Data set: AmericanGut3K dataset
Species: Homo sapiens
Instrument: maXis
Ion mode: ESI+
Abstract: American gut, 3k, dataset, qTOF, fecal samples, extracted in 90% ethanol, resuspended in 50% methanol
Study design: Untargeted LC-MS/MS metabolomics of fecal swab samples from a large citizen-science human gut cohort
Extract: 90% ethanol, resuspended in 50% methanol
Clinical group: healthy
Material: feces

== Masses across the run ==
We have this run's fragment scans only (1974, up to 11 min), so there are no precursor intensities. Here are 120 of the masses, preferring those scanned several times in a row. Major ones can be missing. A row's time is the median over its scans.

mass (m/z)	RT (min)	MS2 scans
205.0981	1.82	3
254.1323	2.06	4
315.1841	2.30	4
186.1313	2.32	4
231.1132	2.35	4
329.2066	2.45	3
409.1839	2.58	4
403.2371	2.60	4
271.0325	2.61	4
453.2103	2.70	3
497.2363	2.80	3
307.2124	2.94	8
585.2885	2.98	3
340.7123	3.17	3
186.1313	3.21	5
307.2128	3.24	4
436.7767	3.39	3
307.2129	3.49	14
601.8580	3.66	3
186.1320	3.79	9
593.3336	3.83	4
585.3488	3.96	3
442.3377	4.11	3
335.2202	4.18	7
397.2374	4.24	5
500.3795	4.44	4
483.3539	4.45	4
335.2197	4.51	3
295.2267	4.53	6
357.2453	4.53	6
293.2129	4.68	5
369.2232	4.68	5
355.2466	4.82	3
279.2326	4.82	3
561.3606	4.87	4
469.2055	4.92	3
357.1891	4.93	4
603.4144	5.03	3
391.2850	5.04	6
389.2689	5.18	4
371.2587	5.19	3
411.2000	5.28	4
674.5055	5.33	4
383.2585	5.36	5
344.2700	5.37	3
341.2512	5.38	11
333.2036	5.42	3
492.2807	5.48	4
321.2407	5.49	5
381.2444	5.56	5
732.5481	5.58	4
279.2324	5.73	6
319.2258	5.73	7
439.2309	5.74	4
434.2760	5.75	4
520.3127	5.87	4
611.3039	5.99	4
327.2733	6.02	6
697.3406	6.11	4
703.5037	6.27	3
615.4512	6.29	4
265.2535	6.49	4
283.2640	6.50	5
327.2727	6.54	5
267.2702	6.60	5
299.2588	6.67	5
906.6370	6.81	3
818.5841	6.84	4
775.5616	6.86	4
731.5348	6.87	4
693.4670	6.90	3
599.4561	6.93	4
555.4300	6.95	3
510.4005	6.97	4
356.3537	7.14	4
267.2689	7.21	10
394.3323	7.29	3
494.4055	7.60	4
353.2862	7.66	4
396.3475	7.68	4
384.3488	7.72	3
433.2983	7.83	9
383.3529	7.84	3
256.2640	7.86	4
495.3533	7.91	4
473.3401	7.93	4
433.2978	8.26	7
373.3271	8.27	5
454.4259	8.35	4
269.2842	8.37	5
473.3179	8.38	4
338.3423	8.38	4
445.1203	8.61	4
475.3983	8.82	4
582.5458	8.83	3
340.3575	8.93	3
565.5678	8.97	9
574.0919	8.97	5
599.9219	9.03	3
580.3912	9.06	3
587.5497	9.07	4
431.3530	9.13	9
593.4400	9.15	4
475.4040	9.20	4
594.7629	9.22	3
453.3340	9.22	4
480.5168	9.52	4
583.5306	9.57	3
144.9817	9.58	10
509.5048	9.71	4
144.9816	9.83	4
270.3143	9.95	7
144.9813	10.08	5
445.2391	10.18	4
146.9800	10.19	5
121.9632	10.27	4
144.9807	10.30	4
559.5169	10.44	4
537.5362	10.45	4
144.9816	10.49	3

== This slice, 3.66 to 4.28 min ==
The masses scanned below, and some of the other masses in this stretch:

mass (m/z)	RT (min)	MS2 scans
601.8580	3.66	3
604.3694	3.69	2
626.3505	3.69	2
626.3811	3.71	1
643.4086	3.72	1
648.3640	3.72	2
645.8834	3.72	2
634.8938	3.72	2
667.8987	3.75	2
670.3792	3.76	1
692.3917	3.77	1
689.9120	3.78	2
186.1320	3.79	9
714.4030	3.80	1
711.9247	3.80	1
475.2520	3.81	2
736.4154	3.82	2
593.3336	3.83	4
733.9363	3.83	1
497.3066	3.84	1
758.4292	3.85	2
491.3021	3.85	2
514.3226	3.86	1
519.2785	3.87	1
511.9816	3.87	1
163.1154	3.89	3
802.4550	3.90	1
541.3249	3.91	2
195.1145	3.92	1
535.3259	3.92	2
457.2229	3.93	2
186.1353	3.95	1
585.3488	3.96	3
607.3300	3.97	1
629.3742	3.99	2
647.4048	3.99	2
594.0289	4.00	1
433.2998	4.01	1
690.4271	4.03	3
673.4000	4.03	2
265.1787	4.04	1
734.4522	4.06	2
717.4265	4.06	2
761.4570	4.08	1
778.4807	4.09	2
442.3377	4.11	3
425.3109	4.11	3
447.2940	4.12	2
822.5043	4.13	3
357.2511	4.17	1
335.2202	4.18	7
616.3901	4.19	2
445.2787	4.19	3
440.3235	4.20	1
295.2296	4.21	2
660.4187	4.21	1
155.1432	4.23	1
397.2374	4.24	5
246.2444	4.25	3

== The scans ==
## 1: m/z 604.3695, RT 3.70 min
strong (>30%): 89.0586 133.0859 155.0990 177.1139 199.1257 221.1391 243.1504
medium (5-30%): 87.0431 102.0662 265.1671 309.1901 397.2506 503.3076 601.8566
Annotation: Tentative composition C30H54NO11+. A better scan would help confirm this.
Peaks: 87.0431 C4H7O2+; 89.0586 C4H9O2+; 133.0859 C6H13O3+; 177.1139 C11H15NO+•; 221.1391 C10H21O5+; 265.1671 C15H23NO3+•; 309.1901 C14H29O7+

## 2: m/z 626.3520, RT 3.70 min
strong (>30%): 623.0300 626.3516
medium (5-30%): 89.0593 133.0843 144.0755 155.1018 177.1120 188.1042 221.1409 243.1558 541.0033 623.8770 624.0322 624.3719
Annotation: Tentative composition C30H53NNaO11+. Another ion of the same compound would help confirm this. Some main peaks are unassigned, so the spectrum may be mixed.

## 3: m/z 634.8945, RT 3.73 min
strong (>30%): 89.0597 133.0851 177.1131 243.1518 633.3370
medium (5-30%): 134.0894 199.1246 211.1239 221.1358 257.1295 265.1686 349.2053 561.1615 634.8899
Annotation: By mass alone: 89.0597 C4H9O2+. No formula scored well. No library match.

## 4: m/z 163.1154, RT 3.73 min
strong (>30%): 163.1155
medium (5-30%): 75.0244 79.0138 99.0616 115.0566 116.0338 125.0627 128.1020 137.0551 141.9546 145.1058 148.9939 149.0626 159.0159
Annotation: Losses from the precursor: H2O to 145.1058. No formula scored well. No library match.

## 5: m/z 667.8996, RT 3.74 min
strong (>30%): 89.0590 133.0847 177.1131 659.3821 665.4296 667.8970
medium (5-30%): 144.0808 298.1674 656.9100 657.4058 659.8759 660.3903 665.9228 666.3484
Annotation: By mass alone: 144.0808 C10H10N+, 89.0590 C4H9O2+. No formula scored well. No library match.

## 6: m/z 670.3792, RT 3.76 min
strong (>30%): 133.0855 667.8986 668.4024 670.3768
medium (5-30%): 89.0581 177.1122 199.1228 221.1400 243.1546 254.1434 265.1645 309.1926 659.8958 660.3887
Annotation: Tentative composition C32H57NNaO12+. Another ion of the same compound would help confirm this.

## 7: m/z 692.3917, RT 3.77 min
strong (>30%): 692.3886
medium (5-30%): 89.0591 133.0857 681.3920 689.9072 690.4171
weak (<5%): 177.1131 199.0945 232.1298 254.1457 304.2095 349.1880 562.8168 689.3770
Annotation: By mass alone: 89.0591 C4H9O2+. No formula scored well. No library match.

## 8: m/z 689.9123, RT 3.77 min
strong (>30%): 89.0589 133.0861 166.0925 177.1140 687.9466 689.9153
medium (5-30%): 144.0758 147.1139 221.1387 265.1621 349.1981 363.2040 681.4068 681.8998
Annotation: By mass alone: 144.0758 C5H10N3O2+, 133.0861 C6H13O3+, 89.0589 C4H9O2+. No formula scored well. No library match.

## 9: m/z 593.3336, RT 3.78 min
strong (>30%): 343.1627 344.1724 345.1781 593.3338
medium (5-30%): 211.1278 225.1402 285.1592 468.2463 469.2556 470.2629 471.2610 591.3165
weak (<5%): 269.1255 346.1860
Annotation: C33H45N4O6+; most likely C33H44N4O6 as [M+H]+. No structure assigned. Class: Tetrapyrroles and derivatives.
Peaks: 211.1278 C7H19N2O5+; 285.1592 C17H21N2O2+; 344.1724 C19H24N2O4+•; 468.2463 C26H34N3O5+; 469.2556 C28H37O6+; 470.2629 C26H36N3O5+; 593.3338 C33H45N4O6+ precursor
Candidates for C33H44N4O6 [M+H]+, with the chance of each: CCC1=C(C)C(=O)NC1CC1=NC(=Cc2[nH]c(CC3NC(=O)C(CC)C3C)c(C)c2CCC(=O)O)C(CCC(=O)O)=C1C (in silico) (0.12); CCC=C(C)C(Cc1[nH]c(C=C2N=C(CC3NC(=O)C(C)=C3CC)C(C)=C2CCC(=O)O)c(CCC(=O)O)c1C)NC=O (0.04); none of these (0.84)

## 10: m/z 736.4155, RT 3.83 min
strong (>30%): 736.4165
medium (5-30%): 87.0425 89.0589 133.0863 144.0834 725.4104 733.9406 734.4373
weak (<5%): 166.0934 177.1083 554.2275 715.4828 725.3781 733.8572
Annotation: By mass alone: 133.0863 C6H13O3+, 89.0589 C4H9O2+. No formula scored well. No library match.

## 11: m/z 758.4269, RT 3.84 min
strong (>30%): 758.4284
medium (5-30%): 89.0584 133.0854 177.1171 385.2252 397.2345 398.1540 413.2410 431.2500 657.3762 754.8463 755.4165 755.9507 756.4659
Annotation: Tentative composition C36H65NNaO14+. Another ion of the same compound would help confirm this.

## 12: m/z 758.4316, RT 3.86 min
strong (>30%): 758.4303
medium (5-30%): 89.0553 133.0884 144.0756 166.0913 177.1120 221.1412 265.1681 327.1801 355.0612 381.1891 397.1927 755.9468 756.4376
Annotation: Tentative composition C36H65NNaO14+. Another ion of the same compound would help confirm this.
Peaks: 133.0884 C9H11N+•; 177.1120 C8H17O4+; 221.1412 C13H19NO2+•; 265.1681 C15H23NO3+•; 327.1801 C17H27O6+; 758.4303 C36H65NNaO14+ precursor

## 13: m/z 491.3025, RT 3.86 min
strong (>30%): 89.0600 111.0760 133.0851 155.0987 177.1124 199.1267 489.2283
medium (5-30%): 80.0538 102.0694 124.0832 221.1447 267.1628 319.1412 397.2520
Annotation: Tentative composition C28H43O7+. A better scan would help confirm this. Some main peaks are unassigned, so the spectrum may be mixed.

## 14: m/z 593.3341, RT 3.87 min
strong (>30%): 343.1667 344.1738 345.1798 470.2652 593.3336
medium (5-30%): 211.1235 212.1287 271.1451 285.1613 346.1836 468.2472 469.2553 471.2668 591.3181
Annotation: C33H45N4O6+; most likely C33H44N4O6 as [M+H]+. No structure assigned. Class: Tetrapyrroles and derivatives.
Peaks: 211.1235 C14H15N2+; 212.1287 C11H18NO3+; 271.1451 C16H19N2O2+; 344.1738 C22H22N3O+; 345.1798 C19H25N2O4+; 468.2472 C26H34N3O5+; 469.2553 C28H37O6+; 593.3336 C33H45N4O6+ precursor
Candidates for C33H44N4O6 [M+H]+, with the chance of each: CCC1=C(C)C(=O)NC1CC1=NC(=Cc2[nH]c(CC3NC(=O)C(CC)C3C)c(C)c2CCC(=O)O)C(CCC(=O)O)=C1C (in silico) (0.12); CCC=C(C)C(Cc1[nH]c(C=C2N=C(CC3NC(=O)C(C)=C3CC)C(C)=C2CCC(=O)O)c(CCC(=O)O)c1C)NC=O (0.04); none of these (0.84)

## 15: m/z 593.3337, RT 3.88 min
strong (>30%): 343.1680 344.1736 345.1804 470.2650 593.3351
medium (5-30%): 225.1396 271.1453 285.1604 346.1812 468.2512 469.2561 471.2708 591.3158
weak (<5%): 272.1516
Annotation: C33H45N4O6+; most likely C33H44N4O6 as [M+H]+. No structure assigned. Class: Tetrapyrroles and derivatives.
Peaks: 225.1396 C15H17N2+; 271.1453 C16H19N2O2+; 285.1604 C17H21N2O2+; 343.1680 C24H23O2+; 344.1736 C22H22N3O+; 345.1804 C19H25N2O4+; 469.2561 C28H37O6+; 593.3351 C33H45N4O6+ precursor
Candidates for C33H44N4O6 [M+H]+, with the chance of each: CCC1=C(C)C(=O)NC1CC1=NC(=Cc2[nH]c(CC3NC(=O)C(CC)C3C)c(C)c2CCC(=O)O)C(CCC(=O)O)=C1C (in silico) (0.12); CCC=C(C)C(Cc1[nH]c(C=C2N=C(CC3NC(=O)C(C)=C3CC)C(C)=C2CCC(=O)O)c(CCC(=O)O)c1C)NC=O (0.04); none of these (0.84)

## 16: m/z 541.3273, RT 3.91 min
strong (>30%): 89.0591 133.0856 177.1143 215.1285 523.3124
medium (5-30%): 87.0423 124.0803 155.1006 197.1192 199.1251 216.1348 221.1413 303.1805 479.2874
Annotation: By mass alone: 89.0591 C4H9O2+. No formula scored well. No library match.

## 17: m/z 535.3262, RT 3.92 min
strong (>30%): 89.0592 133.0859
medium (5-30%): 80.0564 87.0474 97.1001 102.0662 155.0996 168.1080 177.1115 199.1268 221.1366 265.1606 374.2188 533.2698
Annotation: By mass alone: 97.1001 C7H13+, 89.0592 C4H9O2+. No formula scored well. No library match.

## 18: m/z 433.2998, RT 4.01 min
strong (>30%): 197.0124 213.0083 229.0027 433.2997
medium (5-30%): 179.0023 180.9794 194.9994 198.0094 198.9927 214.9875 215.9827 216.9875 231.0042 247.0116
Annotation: No formula scored well. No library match.

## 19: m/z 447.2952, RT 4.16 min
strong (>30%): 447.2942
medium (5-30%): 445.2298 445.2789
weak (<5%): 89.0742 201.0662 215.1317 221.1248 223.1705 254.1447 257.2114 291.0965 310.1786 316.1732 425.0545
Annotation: Tentative composition C21H44NaO8+. Another ion of the same compound would help confirm this.

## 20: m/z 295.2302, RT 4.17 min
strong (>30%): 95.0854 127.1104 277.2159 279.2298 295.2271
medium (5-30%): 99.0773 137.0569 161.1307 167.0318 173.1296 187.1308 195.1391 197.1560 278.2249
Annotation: By mass alone: 95.0854 C7H11+. No formula scored well. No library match.

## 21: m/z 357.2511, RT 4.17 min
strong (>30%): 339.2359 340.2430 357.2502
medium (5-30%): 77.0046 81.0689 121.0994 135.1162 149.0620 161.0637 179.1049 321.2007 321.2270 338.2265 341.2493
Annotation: By mass alone: 135.1162 C10H15+, 81.0689 C6H9+. No formula scored well. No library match.

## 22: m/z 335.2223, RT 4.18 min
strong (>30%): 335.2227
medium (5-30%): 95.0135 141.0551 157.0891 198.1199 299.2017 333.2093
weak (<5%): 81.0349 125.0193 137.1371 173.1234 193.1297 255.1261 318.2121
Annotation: Tentative composition C20H31O4+.

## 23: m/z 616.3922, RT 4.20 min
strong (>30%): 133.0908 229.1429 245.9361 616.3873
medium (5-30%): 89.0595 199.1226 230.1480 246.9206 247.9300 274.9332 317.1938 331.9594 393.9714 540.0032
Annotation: Tentative composition C28H58NO13+. A better scan would help confirm this. Some main peaks are unassigned, so the spectrum may be mixed.

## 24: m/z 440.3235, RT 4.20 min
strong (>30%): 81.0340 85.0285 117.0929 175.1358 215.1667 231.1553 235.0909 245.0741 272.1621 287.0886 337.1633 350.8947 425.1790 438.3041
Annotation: By mass alone: 85.0285 C4H5O2+, 81.0340 C5H5O+. No formula scored well. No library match.

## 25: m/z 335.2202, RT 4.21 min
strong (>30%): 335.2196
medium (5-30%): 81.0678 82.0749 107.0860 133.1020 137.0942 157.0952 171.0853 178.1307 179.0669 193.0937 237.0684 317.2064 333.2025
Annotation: Tentative composition C18H32NaO4+. A better scan would help confirm this.

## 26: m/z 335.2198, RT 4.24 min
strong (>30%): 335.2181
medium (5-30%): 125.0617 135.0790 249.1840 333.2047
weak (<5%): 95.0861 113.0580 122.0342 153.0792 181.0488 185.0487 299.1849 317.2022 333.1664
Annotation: Tentative composition C18H32NaO4+. A better scan would help confirm this.

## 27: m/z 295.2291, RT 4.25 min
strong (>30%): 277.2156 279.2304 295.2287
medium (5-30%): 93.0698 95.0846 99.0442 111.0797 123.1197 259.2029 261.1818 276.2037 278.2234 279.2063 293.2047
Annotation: By mass alone: 95.0846 C7H11+, 93.0698 C7H9+. No formula scored well. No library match.

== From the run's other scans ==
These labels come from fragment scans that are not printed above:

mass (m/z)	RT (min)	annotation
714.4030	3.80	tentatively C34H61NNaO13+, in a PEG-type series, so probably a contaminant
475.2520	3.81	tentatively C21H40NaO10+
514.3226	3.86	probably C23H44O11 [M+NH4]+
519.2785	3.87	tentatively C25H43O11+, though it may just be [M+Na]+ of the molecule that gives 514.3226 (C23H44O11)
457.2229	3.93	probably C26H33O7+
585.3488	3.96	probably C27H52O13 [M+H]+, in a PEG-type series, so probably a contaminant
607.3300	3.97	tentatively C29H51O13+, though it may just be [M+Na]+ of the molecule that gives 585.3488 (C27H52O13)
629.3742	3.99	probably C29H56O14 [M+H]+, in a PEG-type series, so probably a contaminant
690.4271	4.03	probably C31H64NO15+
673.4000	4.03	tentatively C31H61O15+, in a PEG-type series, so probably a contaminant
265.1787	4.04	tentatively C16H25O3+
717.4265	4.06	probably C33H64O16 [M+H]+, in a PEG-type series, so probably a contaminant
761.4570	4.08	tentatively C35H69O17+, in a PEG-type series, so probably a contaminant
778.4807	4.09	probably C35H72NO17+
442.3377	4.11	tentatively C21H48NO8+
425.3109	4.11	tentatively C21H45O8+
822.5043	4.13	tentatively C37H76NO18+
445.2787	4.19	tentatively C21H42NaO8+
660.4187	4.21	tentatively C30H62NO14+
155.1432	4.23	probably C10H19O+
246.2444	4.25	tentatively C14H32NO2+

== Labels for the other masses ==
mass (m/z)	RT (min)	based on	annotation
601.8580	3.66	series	likely an ethoxylated polymer, in a series 44.026 Da apart in neutral mass
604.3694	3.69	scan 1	tentatively C30H54NO11+
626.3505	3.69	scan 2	tentatively C30H53NNaO11+ (the spectrum may be mixed), in a PEG-type series, so probably a contaminant
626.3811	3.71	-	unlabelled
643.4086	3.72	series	likely an ethoxylated polymer, in a series 44.026 Da apart in neutral mass
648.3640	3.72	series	likely an ethoxylated polymer, in a series 44.026 Da apart in neutral mass
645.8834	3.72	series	likely an ethoxylated polymer, in a series 44.026 Da apart in neutral mass
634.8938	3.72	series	likely an ethoxylated polymer, in a series 44.026 Da apart in neutral mass
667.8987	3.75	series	likely an ethoxylated polymer, in a series 44.026 Da apart in neutral mass
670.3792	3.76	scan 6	tentatively C32H57NNaO12+, in a PEG-type series, so probably a contaminant
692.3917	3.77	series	likely an ethoxylated polymer, in a series 44.026 Da apart in neutral mass
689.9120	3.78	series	likely an ethoxylated polymer, in a series 44.026 Da apart in neutral mass
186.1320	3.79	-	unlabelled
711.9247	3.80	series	likely an ethoxylated polymer, in a series 44.026 Da apart in neutral mass
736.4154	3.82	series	likely an ethoxylated polymer, in a series 44.026 Da apart in neutral mass
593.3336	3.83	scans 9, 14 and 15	probably C33H44N4O6 [M+H]+
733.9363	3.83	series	likely an ethoxylated polymer, in a series 44.026 Da apart in neutral mass
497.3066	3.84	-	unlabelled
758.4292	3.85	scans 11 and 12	tentatively C36H65NNaO14+, in a PEG-type series, so probably a contaminant
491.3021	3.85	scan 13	tentatively C28H43O7+ (the spectrum may be mixed)
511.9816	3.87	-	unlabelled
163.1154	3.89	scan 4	unlabelled
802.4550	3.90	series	likely an ethoxylated polymer, in a series 44.026 Da apart in neutral mass
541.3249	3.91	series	likely an ethoxylated polymer, in a series 44.026 Da apart in neutral mass
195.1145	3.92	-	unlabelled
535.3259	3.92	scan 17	unlabelled
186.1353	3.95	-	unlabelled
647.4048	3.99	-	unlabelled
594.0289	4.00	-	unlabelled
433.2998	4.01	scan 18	unlabelled
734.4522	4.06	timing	probably [M+NH4]+ of the molecule that gives 717.4265 (C33H64O16), in a PEG-type series, so probably a contaminant
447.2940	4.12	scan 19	tentatively C21H44NaO8+
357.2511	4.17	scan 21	unlabelled
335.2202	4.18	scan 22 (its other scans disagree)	tentatively C20H31O4+
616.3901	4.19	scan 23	tentatively C28H58NO13+ (the spectrum may be mixed)
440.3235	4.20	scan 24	unlabelled
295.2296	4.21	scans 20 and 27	unlabelled
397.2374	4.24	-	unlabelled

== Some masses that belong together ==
- At 4.06 min, 2 masses probably come from one molecule, C33H64O16, in a PEG-type series, so probably a contaminant: 717.4265 [M+H]+ and 734.4522 [M+NH4]+.